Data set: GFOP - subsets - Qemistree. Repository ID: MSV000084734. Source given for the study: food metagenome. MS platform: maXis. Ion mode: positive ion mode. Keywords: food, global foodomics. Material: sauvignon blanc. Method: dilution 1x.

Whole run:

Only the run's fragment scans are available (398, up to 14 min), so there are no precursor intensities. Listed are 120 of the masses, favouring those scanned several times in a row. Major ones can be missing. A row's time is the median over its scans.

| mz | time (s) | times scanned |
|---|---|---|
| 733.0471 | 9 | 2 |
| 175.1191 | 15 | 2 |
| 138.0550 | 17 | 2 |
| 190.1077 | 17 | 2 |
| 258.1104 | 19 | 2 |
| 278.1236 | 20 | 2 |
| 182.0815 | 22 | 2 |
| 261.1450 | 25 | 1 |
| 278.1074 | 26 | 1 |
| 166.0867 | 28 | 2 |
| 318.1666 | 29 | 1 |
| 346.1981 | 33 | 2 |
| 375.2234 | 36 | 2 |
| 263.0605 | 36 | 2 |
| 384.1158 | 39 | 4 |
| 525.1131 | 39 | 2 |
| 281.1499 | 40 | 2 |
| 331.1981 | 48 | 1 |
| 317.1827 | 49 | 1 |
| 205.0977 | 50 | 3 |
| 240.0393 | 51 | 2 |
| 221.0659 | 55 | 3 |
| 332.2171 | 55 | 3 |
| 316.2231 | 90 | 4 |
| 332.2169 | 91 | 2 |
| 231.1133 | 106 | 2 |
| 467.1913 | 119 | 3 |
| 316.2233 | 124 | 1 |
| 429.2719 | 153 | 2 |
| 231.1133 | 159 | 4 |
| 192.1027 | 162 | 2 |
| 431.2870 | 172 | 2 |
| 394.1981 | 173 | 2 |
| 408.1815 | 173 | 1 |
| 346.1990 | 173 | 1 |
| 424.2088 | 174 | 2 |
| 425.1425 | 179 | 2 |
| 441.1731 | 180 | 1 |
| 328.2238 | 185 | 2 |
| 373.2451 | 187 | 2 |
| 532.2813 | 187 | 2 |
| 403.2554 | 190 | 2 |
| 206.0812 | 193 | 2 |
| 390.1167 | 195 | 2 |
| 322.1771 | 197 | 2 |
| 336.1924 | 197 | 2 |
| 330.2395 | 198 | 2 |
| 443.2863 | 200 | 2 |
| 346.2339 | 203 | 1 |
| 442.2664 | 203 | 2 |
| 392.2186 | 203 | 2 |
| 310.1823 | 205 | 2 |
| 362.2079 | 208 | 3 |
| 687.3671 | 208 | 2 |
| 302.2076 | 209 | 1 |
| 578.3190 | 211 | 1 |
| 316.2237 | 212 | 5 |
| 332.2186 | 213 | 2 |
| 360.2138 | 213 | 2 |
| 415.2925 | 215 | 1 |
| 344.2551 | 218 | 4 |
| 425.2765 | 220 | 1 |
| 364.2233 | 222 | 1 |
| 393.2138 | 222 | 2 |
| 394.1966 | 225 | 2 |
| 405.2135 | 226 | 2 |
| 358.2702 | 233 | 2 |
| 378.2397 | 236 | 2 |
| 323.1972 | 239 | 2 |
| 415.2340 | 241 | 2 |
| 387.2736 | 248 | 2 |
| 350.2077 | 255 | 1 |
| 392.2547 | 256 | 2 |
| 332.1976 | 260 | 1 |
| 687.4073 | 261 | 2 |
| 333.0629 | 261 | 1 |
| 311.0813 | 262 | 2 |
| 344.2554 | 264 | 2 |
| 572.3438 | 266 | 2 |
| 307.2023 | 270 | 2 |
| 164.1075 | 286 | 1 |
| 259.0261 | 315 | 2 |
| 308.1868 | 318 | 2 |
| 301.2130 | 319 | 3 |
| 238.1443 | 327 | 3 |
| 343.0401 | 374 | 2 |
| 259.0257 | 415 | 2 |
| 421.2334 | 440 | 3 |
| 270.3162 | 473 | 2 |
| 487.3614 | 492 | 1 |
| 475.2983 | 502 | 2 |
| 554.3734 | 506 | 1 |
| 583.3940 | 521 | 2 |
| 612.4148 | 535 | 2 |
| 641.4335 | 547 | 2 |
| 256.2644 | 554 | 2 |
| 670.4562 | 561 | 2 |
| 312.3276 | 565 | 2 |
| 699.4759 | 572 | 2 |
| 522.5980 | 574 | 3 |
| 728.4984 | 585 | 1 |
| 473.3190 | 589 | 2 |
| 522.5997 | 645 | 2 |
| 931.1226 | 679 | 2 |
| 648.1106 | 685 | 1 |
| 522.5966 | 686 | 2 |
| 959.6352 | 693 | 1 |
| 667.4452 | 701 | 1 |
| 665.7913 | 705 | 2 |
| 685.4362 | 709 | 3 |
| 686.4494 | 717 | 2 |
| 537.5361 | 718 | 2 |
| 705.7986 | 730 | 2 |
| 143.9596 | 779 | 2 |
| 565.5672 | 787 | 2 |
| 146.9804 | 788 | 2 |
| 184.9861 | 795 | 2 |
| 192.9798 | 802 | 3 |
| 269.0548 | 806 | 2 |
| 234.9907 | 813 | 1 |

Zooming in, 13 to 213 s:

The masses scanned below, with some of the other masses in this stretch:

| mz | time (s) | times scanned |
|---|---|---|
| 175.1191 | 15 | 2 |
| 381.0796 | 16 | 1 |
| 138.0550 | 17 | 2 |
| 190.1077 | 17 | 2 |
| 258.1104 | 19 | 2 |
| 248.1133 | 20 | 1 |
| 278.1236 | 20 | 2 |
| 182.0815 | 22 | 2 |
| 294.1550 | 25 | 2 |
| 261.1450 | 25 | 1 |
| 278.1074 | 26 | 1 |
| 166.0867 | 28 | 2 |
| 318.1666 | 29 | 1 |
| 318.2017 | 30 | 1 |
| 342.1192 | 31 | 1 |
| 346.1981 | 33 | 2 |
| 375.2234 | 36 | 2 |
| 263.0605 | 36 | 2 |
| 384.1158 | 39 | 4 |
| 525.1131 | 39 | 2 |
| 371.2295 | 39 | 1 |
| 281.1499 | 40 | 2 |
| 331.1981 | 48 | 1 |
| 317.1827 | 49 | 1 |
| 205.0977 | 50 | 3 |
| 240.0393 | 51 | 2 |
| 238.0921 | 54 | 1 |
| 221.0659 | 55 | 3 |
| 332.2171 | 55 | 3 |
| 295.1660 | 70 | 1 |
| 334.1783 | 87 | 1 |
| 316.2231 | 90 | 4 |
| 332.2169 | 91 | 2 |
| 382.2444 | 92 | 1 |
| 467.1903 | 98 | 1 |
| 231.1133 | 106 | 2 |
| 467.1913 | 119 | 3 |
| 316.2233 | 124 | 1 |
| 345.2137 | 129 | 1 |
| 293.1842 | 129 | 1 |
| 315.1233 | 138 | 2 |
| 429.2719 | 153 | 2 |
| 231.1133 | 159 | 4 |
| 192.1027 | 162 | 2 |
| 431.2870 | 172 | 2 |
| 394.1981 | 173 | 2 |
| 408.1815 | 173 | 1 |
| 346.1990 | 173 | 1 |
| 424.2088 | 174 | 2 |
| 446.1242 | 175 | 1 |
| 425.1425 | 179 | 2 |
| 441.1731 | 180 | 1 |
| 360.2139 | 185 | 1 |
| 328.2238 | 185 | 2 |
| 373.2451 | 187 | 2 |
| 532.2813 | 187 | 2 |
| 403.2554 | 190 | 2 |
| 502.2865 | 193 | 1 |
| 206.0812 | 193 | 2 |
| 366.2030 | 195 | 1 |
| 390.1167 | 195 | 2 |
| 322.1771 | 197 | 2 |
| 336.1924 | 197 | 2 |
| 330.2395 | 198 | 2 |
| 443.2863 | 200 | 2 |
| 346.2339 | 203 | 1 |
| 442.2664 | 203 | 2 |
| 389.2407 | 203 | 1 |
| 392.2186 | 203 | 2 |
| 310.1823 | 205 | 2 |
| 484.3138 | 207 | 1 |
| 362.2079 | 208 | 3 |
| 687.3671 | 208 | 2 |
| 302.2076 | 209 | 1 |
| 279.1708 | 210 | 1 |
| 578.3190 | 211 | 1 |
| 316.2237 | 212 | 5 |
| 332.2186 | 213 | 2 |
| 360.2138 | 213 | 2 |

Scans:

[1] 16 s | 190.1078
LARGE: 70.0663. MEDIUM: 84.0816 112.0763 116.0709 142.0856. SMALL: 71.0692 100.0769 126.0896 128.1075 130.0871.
Best ion formula, uncertain: C8H16NO4+.

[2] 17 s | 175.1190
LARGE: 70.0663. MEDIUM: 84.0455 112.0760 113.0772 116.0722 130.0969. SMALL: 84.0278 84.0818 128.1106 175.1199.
Composition C6H15N4O2+; not identified further. This scan alone may not settle the call.

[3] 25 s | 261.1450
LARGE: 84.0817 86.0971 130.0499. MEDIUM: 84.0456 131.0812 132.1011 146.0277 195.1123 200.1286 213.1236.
Likely formula C11H20N2O5 ([M+H]+, ion C11H21N2O5+). Likely class: Carboxylic acids and derivatives.
Peak assignments: m/z 213.1236 C10H17N2O3+ loss of CH4O2 | m/z 200.1286 C10H18NO3+ loss of CH3NO2 | m/z 195.1123 C10H15N2O2+ | m/z 131.0812 C5H11N2O2+ loss of C6H10O3 | m/z 130.0499 C5H8NO3+ loss of C6H13NO2 | m/z 86.0971 C5H12N+ loss of C6H9NO5 | m/z 84.0817 C5H10N+ loss of C6H11NO5
Possible structures for C11H20N2O5 [M+H]+ (probability): 0.21 gamma-Glu-Ile, CCC(C)C(NC(=O)CCC(N)C(=O)O)C(=O)O | 0.06 gamma-Glutamylleucine, CC(C)CC(NC(=O)CCC(N)C(=O)O)C(=O)O | 0.04 Glu-Leu, CC(C)CC(NC(=O)C(N)CCC(=O)O)C(=O)O | 0.69 not listed

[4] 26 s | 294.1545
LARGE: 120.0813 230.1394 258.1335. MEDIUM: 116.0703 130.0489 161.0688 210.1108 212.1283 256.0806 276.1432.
[M+H]+ of C12H23NO7; a weak lead is CC(C)CC(NC(C=O)C(O)C(O)C(O)CO)C(=O)O or something close to it. Likely class: Carboxylic acids and derivatives.
Peak assignments: m/z 258.1335 C12H20NO5+ loss of 2 H2O | m/z 230.1394 C11H20NO4+ loss of CH2O2 + H2O | m/z 212.1283 C11H18NO3+ | m/z 120.0813 C8H10N+ | m/z 116.0703 C5H10NO2+ loss of C7H14O5
Possible structures for C12H23NO7 [M+H]+ (probability): 0.43 CC(C)CC(NC(C=O)C(O)C(O)C(O)CO)C(=O)O | 0.04 CC(C)CC(NCC(=O)C(O)C(O)C(O)CO)C(=O)O | 0.03 CC(C)(C)C(N)C(=O)OCC(=O)C(O)C(O)C(O)CO | 0.50 not listed

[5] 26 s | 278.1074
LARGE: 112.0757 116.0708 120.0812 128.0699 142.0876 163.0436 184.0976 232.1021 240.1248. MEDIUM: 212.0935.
Mass differences fit CH2O2 to 232.1021. By mass alone: 120.0812 C8H10N+, 116.0708 C5H10NO2+, 112.0757 C6H10NO+.

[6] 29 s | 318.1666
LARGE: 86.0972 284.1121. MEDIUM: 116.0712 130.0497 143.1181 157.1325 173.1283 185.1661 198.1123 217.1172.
Likely formula C13H23N3O6 ([M+H]+, ion C13H24N3O6+).
Peak assignments: m/z 198.1123 C10H16NO3+ loss of C3H8N2O3 | m/z 185.1661 C10H21N2O+ loss of C3H3NO5 | m/z 173.1283 C8H17N2O2+ loss of C5H7NO4 | m/z 143.1181 C7H15N2O+ loss of C6H9NO5 | m/z 130.0497 C5H8NO3+ loss of C8H16N2O3 | m/z 116.0712 C5H10NO2+ | m/z 86.0972 C5H12N+
Possible structures for C13H23N3O6 [M+H]+ (probability): 0.15 Leu-Gly-Glu, CC(C)CC(N)C(=O)NCC(=O)NC(CCC(=O)O)C(=O)O | 0.10 Leu-Ala-Asp, CC(C)CC(N)C(=O)NC(C)C(=O)NC(CC(=O)O)C(=O)O | 0.09 Gly-Leu-Glu, CC(C)CC(NC(=O)CN)C(=O)NC(CCC(=O)O)C(=O)O | 0.05 Leu-Glu-Gly, CC(C)CC(N)C(=O)NC(CCC(=O)O)C(=O)NCC(=O)O | 0.04 Gly-Ile-Glu, CCC(C)C(NC(=O)CN)C(=O)NC(CCC(=O)O)C(=O)O | 0.57 not listed

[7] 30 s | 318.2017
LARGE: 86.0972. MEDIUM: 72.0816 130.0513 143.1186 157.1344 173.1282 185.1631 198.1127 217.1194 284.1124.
By mass alone: 157.1344 C8H17N2O+, 143.1186 C7H15N2O+, 86.0972 C5H12N+.

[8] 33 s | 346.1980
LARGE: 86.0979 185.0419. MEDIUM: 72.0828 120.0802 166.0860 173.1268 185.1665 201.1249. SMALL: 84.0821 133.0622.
Unknown.

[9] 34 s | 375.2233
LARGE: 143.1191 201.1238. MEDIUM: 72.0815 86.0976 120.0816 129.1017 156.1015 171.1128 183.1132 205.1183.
By mass alone: 171.1128 C8H15N2O2+, 72.0815 C4H10N+.

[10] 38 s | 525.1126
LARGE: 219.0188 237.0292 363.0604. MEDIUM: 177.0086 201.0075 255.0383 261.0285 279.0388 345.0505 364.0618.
Mass differences fit C6H10O5 to 363.0604, C12H20O10 to 201.0075.

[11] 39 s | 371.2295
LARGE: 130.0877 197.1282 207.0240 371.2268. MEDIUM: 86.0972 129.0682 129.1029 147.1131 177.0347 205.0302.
By mass alone: 147.1131 C6H15N2O2+, 129.1029 C6H13N2O+, 86.0972 C5H12N+.

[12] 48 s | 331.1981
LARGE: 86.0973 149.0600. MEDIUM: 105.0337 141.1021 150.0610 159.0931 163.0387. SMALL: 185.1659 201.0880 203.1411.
Unknown.

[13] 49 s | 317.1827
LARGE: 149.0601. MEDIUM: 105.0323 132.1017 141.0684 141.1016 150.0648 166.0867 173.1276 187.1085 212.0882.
By mass alone: 166.0867 C9H12NO2+.

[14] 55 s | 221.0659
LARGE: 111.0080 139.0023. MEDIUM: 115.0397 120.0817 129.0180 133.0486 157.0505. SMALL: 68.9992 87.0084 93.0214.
Mass differences fit CH2O2 + H2O to 157.0505. Tentative formulas, best first: C8H13O7+ 0.74. The first would be C8H12O7 as [M+H]+. Under C8H13O7+: fragments: 157.0505 C7H9O4+, 129.0180 C5H5O4+, 115.0397 C5H7O3+, 111.0080 C5H3O3+, 87.0084 C3H3O3+.

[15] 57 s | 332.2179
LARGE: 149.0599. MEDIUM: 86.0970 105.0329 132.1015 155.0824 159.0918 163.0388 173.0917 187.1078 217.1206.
Best ion formula, uncertain: C15H30N3O5+. This scan alone may not settle the call.
Peak assignments: m/z 217.1206 C12H15N3O+• | m/z 187.1078 C8H15N2O3+ loss of C7H15NO2 | m/z 173.0917 C7H13N2O3+ loss of C8H17NO2 | m/z 163.0388 C9H7O3+ | m/z 159.0918 C10H11N2+ | m/z 155.0824 C7H11N2O2+ loss of C8H19NO3 | m/z 149.0599 C9H9O2+ | m/z 132.1015 C6H14NO2+ | m/z 105.0329 C7H5O+ | m/z 86.0970 C5H12N+

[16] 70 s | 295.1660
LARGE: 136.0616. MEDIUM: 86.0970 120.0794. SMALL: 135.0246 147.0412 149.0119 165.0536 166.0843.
Best ion formula, uncertain: C15H23N2O4+. This spectrum alone may not be enough to confirm it.
Peak assignments: m/z 136.0616 C4H10NO4+ loss of C11H13N | m/z 86.0970 C5H12N+

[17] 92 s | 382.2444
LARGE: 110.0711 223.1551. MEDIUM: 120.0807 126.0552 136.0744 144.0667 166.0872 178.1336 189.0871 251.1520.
Likely formula C18H31N5O4 ([M+H]+, ion C18H32N5O4+). Likely class: Polypeptides.
Peak assignments: m/z 251.1520 C14H21NO3+• | m/z 223.1551 C11H19N4O+ loss of C7H13NO3 | m/z 189.0871 C7H13N2O4+ loss of C11H19N3 | m/z 178.1336 C10H16N3+ | m/z 166.0872 C9H12NO2+ | m/z 144.0667 C6H10NO3+ | m/z 136.0744 C6H8N4+• | m/z 126.0552 C6H8NO2+ | m/z 120.0807 C8H10N+ | m/z 110.0711 C5H8N3+
Possible structures for C18H31N5O4 [M+H]+ (probability): 0.16 CC(C)CC(NC(=O)C(CC(C)C)NC(=O)C(N)Cc1cnc[nH]1)C(=O)O | 0.08 CCC(C)C(NC(=O)C(CC(C)C)NC(=O)C(N)Cc1cnc[nH]1)C(=O)O | 0.08 CCC(C)C(NC(=O)C(NC(=O)C(N)Cc1cnc[nH]1)C(C)CC)C(=O)O | 0.06 CCC(C)C(NC(=O)C(N)Cc1cnc[nH]1)C(=O)NC(CC(C)C)C(=O)O | 0.62 not listed

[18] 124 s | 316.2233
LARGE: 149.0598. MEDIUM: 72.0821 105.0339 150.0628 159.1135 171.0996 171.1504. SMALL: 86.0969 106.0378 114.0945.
Best ion formula, uncertain: C15H30N3O4+.
Peak assignments: m/z 171.1504 C9H19N2O+ loss of C6H11NO3 | m/z 159.1135 C7H15N2O2+ loss of C8H15NO2 | m/z 149.0598 C9H9O2+ | m/z 105.0339 C7H5O+ | m/z 86.0969 C5H12N+
Possible structures for C15H29N3O4 [M+H]+ (probability): 0.37 CC(C)C(N)C(=O)NC(C(=O)NC(C(=O)O)C(C)C)C(C)C | 0.63 not listed

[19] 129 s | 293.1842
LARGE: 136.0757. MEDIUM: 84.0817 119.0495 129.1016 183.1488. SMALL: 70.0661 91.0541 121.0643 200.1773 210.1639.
By mass alone: 136.0757 C8H10NO+, 91.0541 C7H7+.

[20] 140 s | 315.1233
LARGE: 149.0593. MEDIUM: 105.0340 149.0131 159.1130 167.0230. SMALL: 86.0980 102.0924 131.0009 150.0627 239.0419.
Tentatively Diethylene glycol dibenzoate, O=C(OCCOCCOC(=O)c1ccccc1)c1ccccc1 (C18H18O5, [M+H]+).
Peak assignments: m/z 149.0593 C9H9O2+ loss of C9H10O3 | m/z 105.0340 C7H5O+
Possible structures for C18H18O5 [M+H]+ (probability): 0.67 Diethylene glycol dibenzoate, O=C(OCCOCCOC(=O)c1ccccc1)c1ccccc1 | 0.33 not listed

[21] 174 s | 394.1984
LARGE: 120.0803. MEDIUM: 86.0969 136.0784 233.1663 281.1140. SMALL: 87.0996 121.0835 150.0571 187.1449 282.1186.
Likely formula C19H27N3O6 ([M+H]+, ion C19H28N3O6+).
Peak assignments: m/z 281.1140 C13H17N2O5+ loss of C6H11NO | m/z 233.1663 C14H21N2O+ loss of C5H7NO5 | m/z 187.1449 C9H19N2O2+ | m/z 120.0803 C8H10N+ | m/z 86.0969 C5H12N+
Possible structures for C19H27N3O6 [M+H]+ (probability): 0.18 Leu-Phe-Asp, CC(C)CC(N)C(=O)NC(Cc1ccccc1)C(=O)NC(CC(=O)O)C(=O)O | 0.05 Ile-Phe-Asp, CCC(C)C(N)C(=O)NC(Cc1ccccc1)C(=O)NC(CC(=O)O)C(=O)O | 0.77 not listed

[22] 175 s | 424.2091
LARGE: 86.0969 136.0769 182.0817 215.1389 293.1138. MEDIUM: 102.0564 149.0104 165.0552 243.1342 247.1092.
[M+H]+ of C20H29N3O7; a weak lead is Ile-Glu-Tyr, CCC(C)C(N)C(=O)NC(CCC(=O)O)C(=O)NC(Cc1ccc(O)cc1)C(=O)O or something close to it. Likely class: Polypeptides.
Peak assignments: m/z 293.1138 C14H17N2O5+ loss of C6H13NO2 | m/z 247.1092 C13H15N2O3+ loss of C7H15NO4 | m/z 243.1342 C11H19N2O4+ loss of C9H11NO3 | m/z 215.1389 C10H19N2O3+ | m/z 182.0817 C9H12NO3+ | m/z 165.0552 C9H9O3+ | m/z 136.0769 C8H10NO+ | m/z 86.0969 C5H12N+
Possible structures for C20H29N3O7 [M+H]+ (probability): 0.19 Ile-Glu-Tyr, CCC(C)C(N)C(=O)NC(CCC(=O)O)C(=O)NC(Cc1ccc(O)cc1)C(=O)O | 0.06 Leu-Glu-Tyr, CC(C)CC(N)C(=O)NC(CCC(=O)O)C(=O)NC(Cc1ccc(O)cc1)C(=O)O | 0.75 not listed

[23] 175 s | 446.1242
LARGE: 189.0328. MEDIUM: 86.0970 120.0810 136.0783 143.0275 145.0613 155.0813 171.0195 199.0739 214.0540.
By mass alone: 145.0613 C5H9N2O3+, 120.0810 C8H10N+, 86.0970 C5H12N+.

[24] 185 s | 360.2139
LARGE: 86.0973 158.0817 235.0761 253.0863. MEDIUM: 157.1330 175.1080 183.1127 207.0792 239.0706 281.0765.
Best ion formula, uncertain: C16H30N3O6+.
Peak assignments: m/z 183.1127 C9H15N2O2+ loss of C7H15NO4 | m/z 175.1080 C7H15N2O3+ loss of C9H15NO3 | m/z 158.0817 C7H12NO3+ | m/z 157.1330 C8H17N2O+ | m/z 86.0973 C5H12N+
Possible structures for C16H29N3O6 [M+H]+ (probability): 0.10 Leu-Glu-Val, CC(C)CC(N)C(=O)NC(CCC(=O)O)C(=O)NC(C(=O)O)C(C)C | 0.09 CC(=O)NC(CO)C(=O)NC(CC(C)C)C(=O)NC(C(=O)O)C(C)C | 0.06 Ile-Glu-Val, CCC(C)C(N)C(=O)NC(CCC(=O)O)C(=O)NC(C(=O)O)C(C)C | 0.06 CCCC(NC(=O)C(CC(C)C)NC(=O)CCC(N)C(=O)O)C(=O)O | 0.04 Glu-Ile-Val, CCC(C)C(NC(=O)C(N)CCC(=O)O)C(=O)NC(C(=O)O)C(C)C | 0.65 not listed

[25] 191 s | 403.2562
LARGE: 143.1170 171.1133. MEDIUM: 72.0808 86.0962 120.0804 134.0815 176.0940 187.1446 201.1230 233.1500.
Likely formula C18H34N4O6 ([M+H]+, ion C18H35N4O6+).
Peak assignments: m/z 233.1500 C10H21N2O4+ loss of C8H14N2O2 | m/z 201.1230 C9H17N2O3+ | m/z 187.1446 C9H19N2O2+ | m/z 176.0940 C10H12N2O+• | m/z 171.1133 C8H15N2O2+ | m/z 134.0815 C5H12NO3+ | m/z 120.0804 C8H10N+ | m/z 86.0962 C5H12N+ | m/z 72.0808 C4H10N+

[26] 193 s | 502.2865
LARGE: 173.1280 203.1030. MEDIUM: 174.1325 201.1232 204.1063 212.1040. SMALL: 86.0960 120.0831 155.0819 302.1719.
By mass alone: 155.0819 C7H11N2O2+.

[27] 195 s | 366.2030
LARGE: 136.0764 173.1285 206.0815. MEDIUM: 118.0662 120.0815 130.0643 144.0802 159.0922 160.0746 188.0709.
Likely formula C18H27N3O5 ([M+H]+, ion C18H28N3O5+).
Peak assignments: m/z 206.0815 C11H12NO3+ loss of C7H16N2O2 | m/z 188.0709 C11H10NO2+ loss of C7H18N2O3 | m/z 173.1285 C8H17N2O2+ loss of C10H11NO3 | m/z 159.0922 C10H11N2+ | m/z 144.0802 C10H10N+ | m/z 136.0764 C8H10NO+ | m/z 120.0815 C8H10N+ | m/z 118.0662 C8H8N+

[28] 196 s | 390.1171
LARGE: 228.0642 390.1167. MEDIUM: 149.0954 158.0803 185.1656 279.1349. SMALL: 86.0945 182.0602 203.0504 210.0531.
Likely formula C17H21NO8 ([M+Na]+, ion C17H21NNaO8+). This scan alone may not settle the call.
Peak assignments: m/z 390.1167 precursor | m/z 228.0642 C11H11NNaO3+ loss of C6H10O5 | m/z 210.0531 C11H9NNaO2+ loss of C6H12O6 | m/z 182.0602 C12H8NO+

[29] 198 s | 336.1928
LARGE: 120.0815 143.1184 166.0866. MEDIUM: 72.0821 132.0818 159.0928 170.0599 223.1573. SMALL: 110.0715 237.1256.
[M+H]+ of C17H25N3O4; a weak lead is Ala-Val-Phe, CC(N)C(=O)NC(C(=O)NC(Cc1ccccc1)C(=O)O)C(C)C or something close to it.
Peak assignments: m/z 223.1573 C13H21NO2+• | m/z 170.0599 C11H8NO+ | m/z 166.0866 C9H12NO2+ loss of C8H14N2O2 | m/z 159.0928 C10H11N2+ loss of C7H15NO4 | m/z 143.1184 C7H15N2O+ loss of C10H11NO3 | m/z 132.0818 C9H10N+ | m/z 120.0815 C8H10N+ | m/z 110.0715 C5H8N3+
Possible structures for C17H25N3O4 [M+H]+ (probability): 0.24 Ala-Val-Phe, CC(N)C(=O)NC(C(=O)NC(Cc1ccccc1)C(=O)O)C(C)C | 0.07 Val-Ala-Phe, CC(NC(=O)C(N)C(C)C)C(=O)NC(Cc1ccccc1)C(=O)O | 0.69 not listed

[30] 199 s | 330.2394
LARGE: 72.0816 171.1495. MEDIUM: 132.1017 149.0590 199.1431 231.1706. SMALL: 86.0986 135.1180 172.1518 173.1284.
Likely formula C16H31N3O4 ([M+H]+, ion C16H32N3O4+).
Peak assignments: m/z 231.1706 C11H23N2O3+ loss of C5H9NO | m/z 173.1284 C8H17N2O2+ loss of C8H15NO2 | m/z 171.1495 C9H19N2O+ loss of C7H13NO3 | m/z 149.0590 C7H7N3O+• | m/z 135.1180 C10H15+ loss of C6H17N3O4 | m/z 132.1017 C6H14NO2+ loss of C10H18N2O2 | m/z 72.0816 C4H10N+
Possible structures for C16H31N3O4 [M+H]+ (probability): 0.29 Val-Val-Leu, CC(C)CC(NC(=O)C(NC(=O)C(N)C(C)C)C(C)C)C(=O)O | 0.18 Val-Val-Ile, CCC(C)C(NC(=O)C(NC(=O)C(N)C(C)C)C(C)C)C(=O)O | 0.53 not listed

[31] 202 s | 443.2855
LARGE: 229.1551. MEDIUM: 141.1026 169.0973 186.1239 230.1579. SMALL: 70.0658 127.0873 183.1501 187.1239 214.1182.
Best ion formula, uncertain: C21H39N4O6+. This scan alone may not settle the call.
Peak assignments: m/z 229.1551 C11H21N2O3+ | m/z 186.1239 C8H16N3O2+ | m/z 183.1501 C10H19N2O+ | m/z 169.0973 C8H13N2O2+ | m/z 141.1026 C7H13N2O+ | m/z 127.0873 C6H11N2O+ | m/z 70.0658 C4H8N+

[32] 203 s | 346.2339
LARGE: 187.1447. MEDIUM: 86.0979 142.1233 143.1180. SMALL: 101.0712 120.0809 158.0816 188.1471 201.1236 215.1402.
Likely formula C16H31N3O5 ([M+H]+, ion C16H32N3O5+). Likely class: Polypeptides.
Peak assignments: m/z 215.1402 C10H19N2O3+ loss of C6H13NO2 | m/z 201.1236 C9H17N2O3+ loss of C7H15NO2 | m/z 187.1447 C9H19N2O2+ loss of C7H13NO3 | m/z 158.0816 C7H12NO3+ loss of C9H20N2O2 | m/z 143.1180 C7H15N2O+ | m/z 142.1233 C8H16NO+ | m/z 120.0809 C8H10N+ | m/z 101.0712 C4H9N2O+
Possible structures for C16H31N3O5 [M+H]+ (probability): 0.10 Thr-Ile-Leu, CCC(C)C(NC(=O)C(N)C(C)O)C(=O)NC(CC(C)C)C(=O)O | 0.08 Thr-Ile-Ile, CCC(C)C(NC(=O)C(NC(=O)C(N)C(C)O)C(C)CC)C(=O)O | 0.05 Thr-Leu-Ile, CCC(C)C(NC(=O)C(CC(C)C)NC(=O)C(N)C(C)O)C(=O)O | 0.04 Thr-Leu-Leu, CC(C)CC(NC(=O)C(CC(C)C)NC(=O)C(N)C(C)O)C(=O)O | 0.73 not listed

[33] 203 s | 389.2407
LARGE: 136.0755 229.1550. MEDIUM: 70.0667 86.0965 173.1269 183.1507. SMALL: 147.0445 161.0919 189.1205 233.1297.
By mass alone: 161.0919 C6H13N2O3+, 136.0755 C8H10NO+, 86.0965 C5H12N+.

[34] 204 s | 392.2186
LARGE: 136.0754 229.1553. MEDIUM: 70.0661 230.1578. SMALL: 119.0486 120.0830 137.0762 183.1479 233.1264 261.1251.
[M+H]+ of C20H29N3O5; a weak lead is Tyr-Pro-Ile, CCC(C)C(NC(=O)C1CCCN1C(=O)C(N)Cc1ccc(O)cc1)C(=O)O or something close to it.
Peak assignments: m/z 229.1553 C11H21N2O3+ loss of C9H9NO2 | m/z 136.0754 C8H10NO+ | m/z 119.0486 C8H7O+ | m/z 70.0661 C4H8N+
Possible structures for C20H29N3O5 [M+H]+ (probability): 0.11 Tyr-Pro-Ile, CCC(C)C(NC(=O)C1CCCN1C(=O)C(N)Cc1ccc(O)cc1)C(=O)O | 0.89 not listed

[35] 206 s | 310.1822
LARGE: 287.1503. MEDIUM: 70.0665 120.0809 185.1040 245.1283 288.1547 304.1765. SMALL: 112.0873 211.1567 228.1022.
By mass alone: 120.0809 C8H10N+.

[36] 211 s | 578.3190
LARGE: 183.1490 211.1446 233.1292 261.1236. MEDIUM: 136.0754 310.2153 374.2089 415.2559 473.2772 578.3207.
Likely formula C28H43N5O8 ([M+H]+, ion C28H44N5O8+). Likely class: Polypeptides.
Peak assignments: m/z 578.3207 precursor | m/z 473.2772 C25H37N4O5+ loss of C3H7NO3 | m/z 415.2559 C19H35N4O6+ loss of C9H9NO2 | m/z 374.2089 C20H28N3O4+ | m/z 261.1236 C14H17N2O3+ | m/z 233.1292 C13H17N2O2+ | m/z 211.1446 C11H19N2O2+ | m/z 183.1490 C10H19N2O+ | m/z 136.0754 C8H10NO+

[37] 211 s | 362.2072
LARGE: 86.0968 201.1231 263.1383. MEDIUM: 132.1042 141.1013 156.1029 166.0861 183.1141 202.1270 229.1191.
Best ion formula, uncertain: C19H28N3O4+.
Peak assignments: m/z 229.1191 C10H17N2O4+ loss of C9H11N | m/z 201.1231 C9H17N2O3+ loss of C10H11NO | m/z 183.1141 C9H15N2O2+ loss of C10H13NO2 | m/z 166.0861 C9H12NO2+ loss of C10H16N2O2 | m/z 156.1029 C8H14NO2+ | m/z 86.0968 C5H12N+
Possible structures for C19H27N3O4 [M+H]+ (probability): 0.12 Val-Pro-Phe, CC(C)C(N)C(=O)N1CCCC1C(=O)NC(Cc1ccccc1)C(=O)O | 0.88 not listed

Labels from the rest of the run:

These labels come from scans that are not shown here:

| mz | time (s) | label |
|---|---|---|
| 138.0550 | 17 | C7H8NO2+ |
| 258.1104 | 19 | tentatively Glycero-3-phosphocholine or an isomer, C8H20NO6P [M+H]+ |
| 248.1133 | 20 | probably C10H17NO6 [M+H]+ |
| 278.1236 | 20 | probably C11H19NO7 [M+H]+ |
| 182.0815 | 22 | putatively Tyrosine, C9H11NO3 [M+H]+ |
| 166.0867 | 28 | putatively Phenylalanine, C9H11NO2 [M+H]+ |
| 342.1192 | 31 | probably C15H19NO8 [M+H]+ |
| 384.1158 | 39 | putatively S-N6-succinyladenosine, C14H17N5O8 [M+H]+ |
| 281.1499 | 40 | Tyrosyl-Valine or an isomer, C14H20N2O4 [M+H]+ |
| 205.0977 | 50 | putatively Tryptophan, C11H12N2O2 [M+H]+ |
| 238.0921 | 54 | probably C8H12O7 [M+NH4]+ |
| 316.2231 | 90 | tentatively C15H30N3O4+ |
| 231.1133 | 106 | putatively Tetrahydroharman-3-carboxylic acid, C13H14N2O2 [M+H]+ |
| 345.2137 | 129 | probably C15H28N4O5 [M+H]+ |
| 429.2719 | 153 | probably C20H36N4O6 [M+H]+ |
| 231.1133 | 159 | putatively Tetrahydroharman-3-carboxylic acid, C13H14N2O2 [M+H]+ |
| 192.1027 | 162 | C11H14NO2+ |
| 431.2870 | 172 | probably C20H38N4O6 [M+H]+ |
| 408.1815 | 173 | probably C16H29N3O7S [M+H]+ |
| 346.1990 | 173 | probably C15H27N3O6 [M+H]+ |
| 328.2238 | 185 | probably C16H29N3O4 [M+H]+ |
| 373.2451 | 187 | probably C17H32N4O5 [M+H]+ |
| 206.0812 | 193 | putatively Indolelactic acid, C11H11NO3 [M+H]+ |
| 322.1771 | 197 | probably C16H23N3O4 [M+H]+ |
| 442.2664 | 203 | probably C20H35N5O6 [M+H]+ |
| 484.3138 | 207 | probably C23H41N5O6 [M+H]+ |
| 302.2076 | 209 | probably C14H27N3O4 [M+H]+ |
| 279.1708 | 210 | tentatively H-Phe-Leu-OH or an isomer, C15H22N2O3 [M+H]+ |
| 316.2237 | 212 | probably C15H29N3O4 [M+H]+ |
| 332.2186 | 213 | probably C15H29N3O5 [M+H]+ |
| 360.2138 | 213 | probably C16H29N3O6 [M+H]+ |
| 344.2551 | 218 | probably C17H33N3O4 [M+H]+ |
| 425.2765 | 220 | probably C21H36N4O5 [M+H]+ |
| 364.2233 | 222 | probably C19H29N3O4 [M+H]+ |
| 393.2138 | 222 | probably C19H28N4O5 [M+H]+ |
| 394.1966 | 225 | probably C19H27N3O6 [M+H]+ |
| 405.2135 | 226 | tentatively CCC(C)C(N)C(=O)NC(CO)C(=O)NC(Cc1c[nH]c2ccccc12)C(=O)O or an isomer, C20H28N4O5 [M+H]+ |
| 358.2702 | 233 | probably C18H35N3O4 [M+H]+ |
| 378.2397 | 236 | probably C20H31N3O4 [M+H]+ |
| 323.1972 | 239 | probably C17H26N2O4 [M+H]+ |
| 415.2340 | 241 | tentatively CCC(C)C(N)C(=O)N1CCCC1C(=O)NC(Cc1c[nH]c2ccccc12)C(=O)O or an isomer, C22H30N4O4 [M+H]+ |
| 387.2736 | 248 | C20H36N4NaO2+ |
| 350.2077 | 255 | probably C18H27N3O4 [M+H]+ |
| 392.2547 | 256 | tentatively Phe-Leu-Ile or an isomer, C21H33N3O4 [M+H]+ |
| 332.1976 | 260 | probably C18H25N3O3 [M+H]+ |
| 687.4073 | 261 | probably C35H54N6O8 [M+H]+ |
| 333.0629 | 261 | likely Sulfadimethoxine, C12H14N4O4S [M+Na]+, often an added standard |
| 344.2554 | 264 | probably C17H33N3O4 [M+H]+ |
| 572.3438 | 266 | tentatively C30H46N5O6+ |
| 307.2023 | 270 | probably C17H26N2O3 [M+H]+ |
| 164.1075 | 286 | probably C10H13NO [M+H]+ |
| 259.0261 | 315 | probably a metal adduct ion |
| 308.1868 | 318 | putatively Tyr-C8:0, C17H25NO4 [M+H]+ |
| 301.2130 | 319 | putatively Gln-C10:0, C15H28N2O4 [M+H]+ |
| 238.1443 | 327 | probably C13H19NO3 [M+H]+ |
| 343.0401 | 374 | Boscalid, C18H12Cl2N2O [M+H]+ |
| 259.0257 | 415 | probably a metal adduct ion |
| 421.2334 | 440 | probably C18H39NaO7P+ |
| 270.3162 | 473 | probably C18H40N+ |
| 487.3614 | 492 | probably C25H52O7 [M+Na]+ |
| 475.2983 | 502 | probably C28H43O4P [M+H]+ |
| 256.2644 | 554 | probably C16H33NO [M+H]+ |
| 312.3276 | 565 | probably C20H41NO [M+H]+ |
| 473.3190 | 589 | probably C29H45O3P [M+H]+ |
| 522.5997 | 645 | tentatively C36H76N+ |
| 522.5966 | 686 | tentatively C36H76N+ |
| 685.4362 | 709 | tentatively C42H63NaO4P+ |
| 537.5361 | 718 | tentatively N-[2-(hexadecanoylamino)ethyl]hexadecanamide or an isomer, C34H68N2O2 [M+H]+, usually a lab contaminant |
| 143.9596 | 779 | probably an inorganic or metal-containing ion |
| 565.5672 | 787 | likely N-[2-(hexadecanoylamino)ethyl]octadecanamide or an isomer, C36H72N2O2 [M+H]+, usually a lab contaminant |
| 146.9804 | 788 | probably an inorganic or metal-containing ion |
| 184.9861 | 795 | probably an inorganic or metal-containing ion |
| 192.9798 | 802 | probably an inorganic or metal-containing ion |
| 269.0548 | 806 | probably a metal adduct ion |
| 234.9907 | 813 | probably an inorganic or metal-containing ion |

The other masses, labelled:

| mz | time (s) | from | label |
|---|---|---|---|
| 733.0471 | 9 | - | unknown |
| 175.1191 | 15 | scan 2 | probably C6H15N4O2+ |
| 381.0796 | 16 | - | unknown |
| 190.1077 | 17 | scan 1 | tentatively C8H16NO4+ |
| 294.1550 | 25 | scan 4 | tentatively CC(C)CC(NC(C=O)C(O)C(O)C(O)CO)C(=O)O or an isomer, C12H23NO7 [M+H]+ |
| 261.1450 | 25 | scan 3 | probably C11H20N2O5 [M+H]+ |
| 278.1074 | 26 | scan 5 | unknown |
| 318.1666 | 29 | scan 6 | probably C13H23N3O6 [M+H]+ |
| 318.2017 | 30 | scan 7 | unknown |
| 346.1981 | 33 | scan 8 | unknown |
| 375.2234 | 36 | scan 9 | unknown |
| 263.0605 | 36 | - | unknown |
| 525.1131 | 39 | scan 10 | unknown |
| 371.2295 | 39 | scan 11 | unknown |
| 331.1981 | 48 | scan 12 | unknown |
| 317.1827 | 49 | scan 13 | unknown |
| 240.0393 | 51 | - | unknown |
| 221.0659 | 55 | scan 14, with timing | probably [M+H]+ of the molecule that gives 238.0921 (C8H12O7) |
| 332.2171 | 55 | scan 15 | tentatively C15H30N3O5+ |
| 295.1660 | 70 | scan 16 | tentatively C15H23N2O4+ |
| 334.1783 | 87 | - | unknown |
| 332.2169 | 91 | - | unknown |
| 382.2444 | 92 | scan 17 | probably C18H31N5O4 [M+H]+ |
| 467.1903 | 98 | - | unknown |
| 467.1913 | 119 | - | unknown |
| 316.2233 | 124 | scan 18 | tentatively C15H30N3O4+ |
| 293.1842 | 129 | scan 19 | unknown |
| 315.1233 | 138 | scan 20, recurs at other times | tentatively Diethylene glycol dibenzoate, C18H18O5 [M+H]+, usually a lab contaminant (perhaps background, or a peak's tail) |
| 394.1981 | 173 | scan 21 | probably C19H27N3O6 [M+H]+ |
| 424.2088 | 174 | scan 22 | tentatively Ile-Glu-Tyr or an isomer, C20H29N3O7 [M+H]+ |
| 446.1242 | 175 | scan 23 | unknown |
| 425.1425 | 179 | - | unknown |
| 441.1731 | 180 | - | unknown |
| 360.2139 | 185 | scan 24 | tentatively C16H30N3O6+ |
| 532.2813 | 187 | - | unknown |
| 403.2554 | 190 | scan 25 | probably C18H34N4O6 [M+H]+ |
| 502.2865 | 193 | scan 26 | unknown |
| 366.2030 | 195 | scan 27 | probably C18H27N3O5 [M+H]+ |
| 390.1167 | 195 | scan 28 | probably C17H21NO8 [M+Na]+ |
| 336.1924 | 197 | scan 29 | tentatively Ala-Val-Phe or an isomer, C17H25N3O4 [M+H]+ |
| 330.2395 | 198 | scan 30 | probably C16H31N3O4 [M+H]+ |
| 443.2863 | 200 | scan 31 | tentatively C21H39N4O6+ |
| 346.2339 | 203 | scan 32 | probably C16H31N3O5 [M+H]+ |
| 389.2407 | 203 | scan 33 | unknown |
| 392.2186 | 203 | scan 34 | tentatively Tyr-Pro-Ile or an isomer, C20H29N3O5 [M+H]+ |
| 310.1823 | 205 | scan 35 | unknown |
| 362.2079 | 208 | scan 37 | tentatively C19H28N3O4+ |
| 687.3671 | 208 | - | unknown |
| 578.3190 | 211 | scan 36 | probably C28H43N5O8 [M+H]+ |
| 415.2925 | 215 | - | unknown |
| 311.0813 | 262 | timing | probably [M+H]+ of the molecule that gives 333.0629 (likely Sulfadimethoxine), often an added standard |
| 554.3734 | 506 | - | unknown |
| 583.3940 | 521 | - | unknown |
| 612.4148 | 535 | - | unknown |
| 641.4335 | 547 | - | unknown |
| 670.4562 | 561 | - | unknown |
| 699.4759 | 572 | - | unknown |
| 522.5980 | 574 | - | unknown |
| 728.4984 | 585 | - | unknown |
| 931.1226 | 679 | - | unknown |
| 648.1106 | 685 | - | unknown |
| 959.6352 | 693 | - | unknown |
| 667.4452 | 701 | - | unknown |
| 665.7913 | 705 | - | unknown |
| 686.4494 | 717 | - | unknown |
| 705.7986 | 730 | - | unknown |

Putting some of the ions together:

- At 54 s, 2 masses probably come from one molecule, C8H12O7: 238.0921 [M+NH4]+ and 221.0659 [M+H]+.
- At 261 s, 2 masses probably come from one molecule, likely Sulfadimethoxine (C12H14N4O4S), often an added standard: 333.0629 [M+Na]+ and 311.0813 [M+H]+.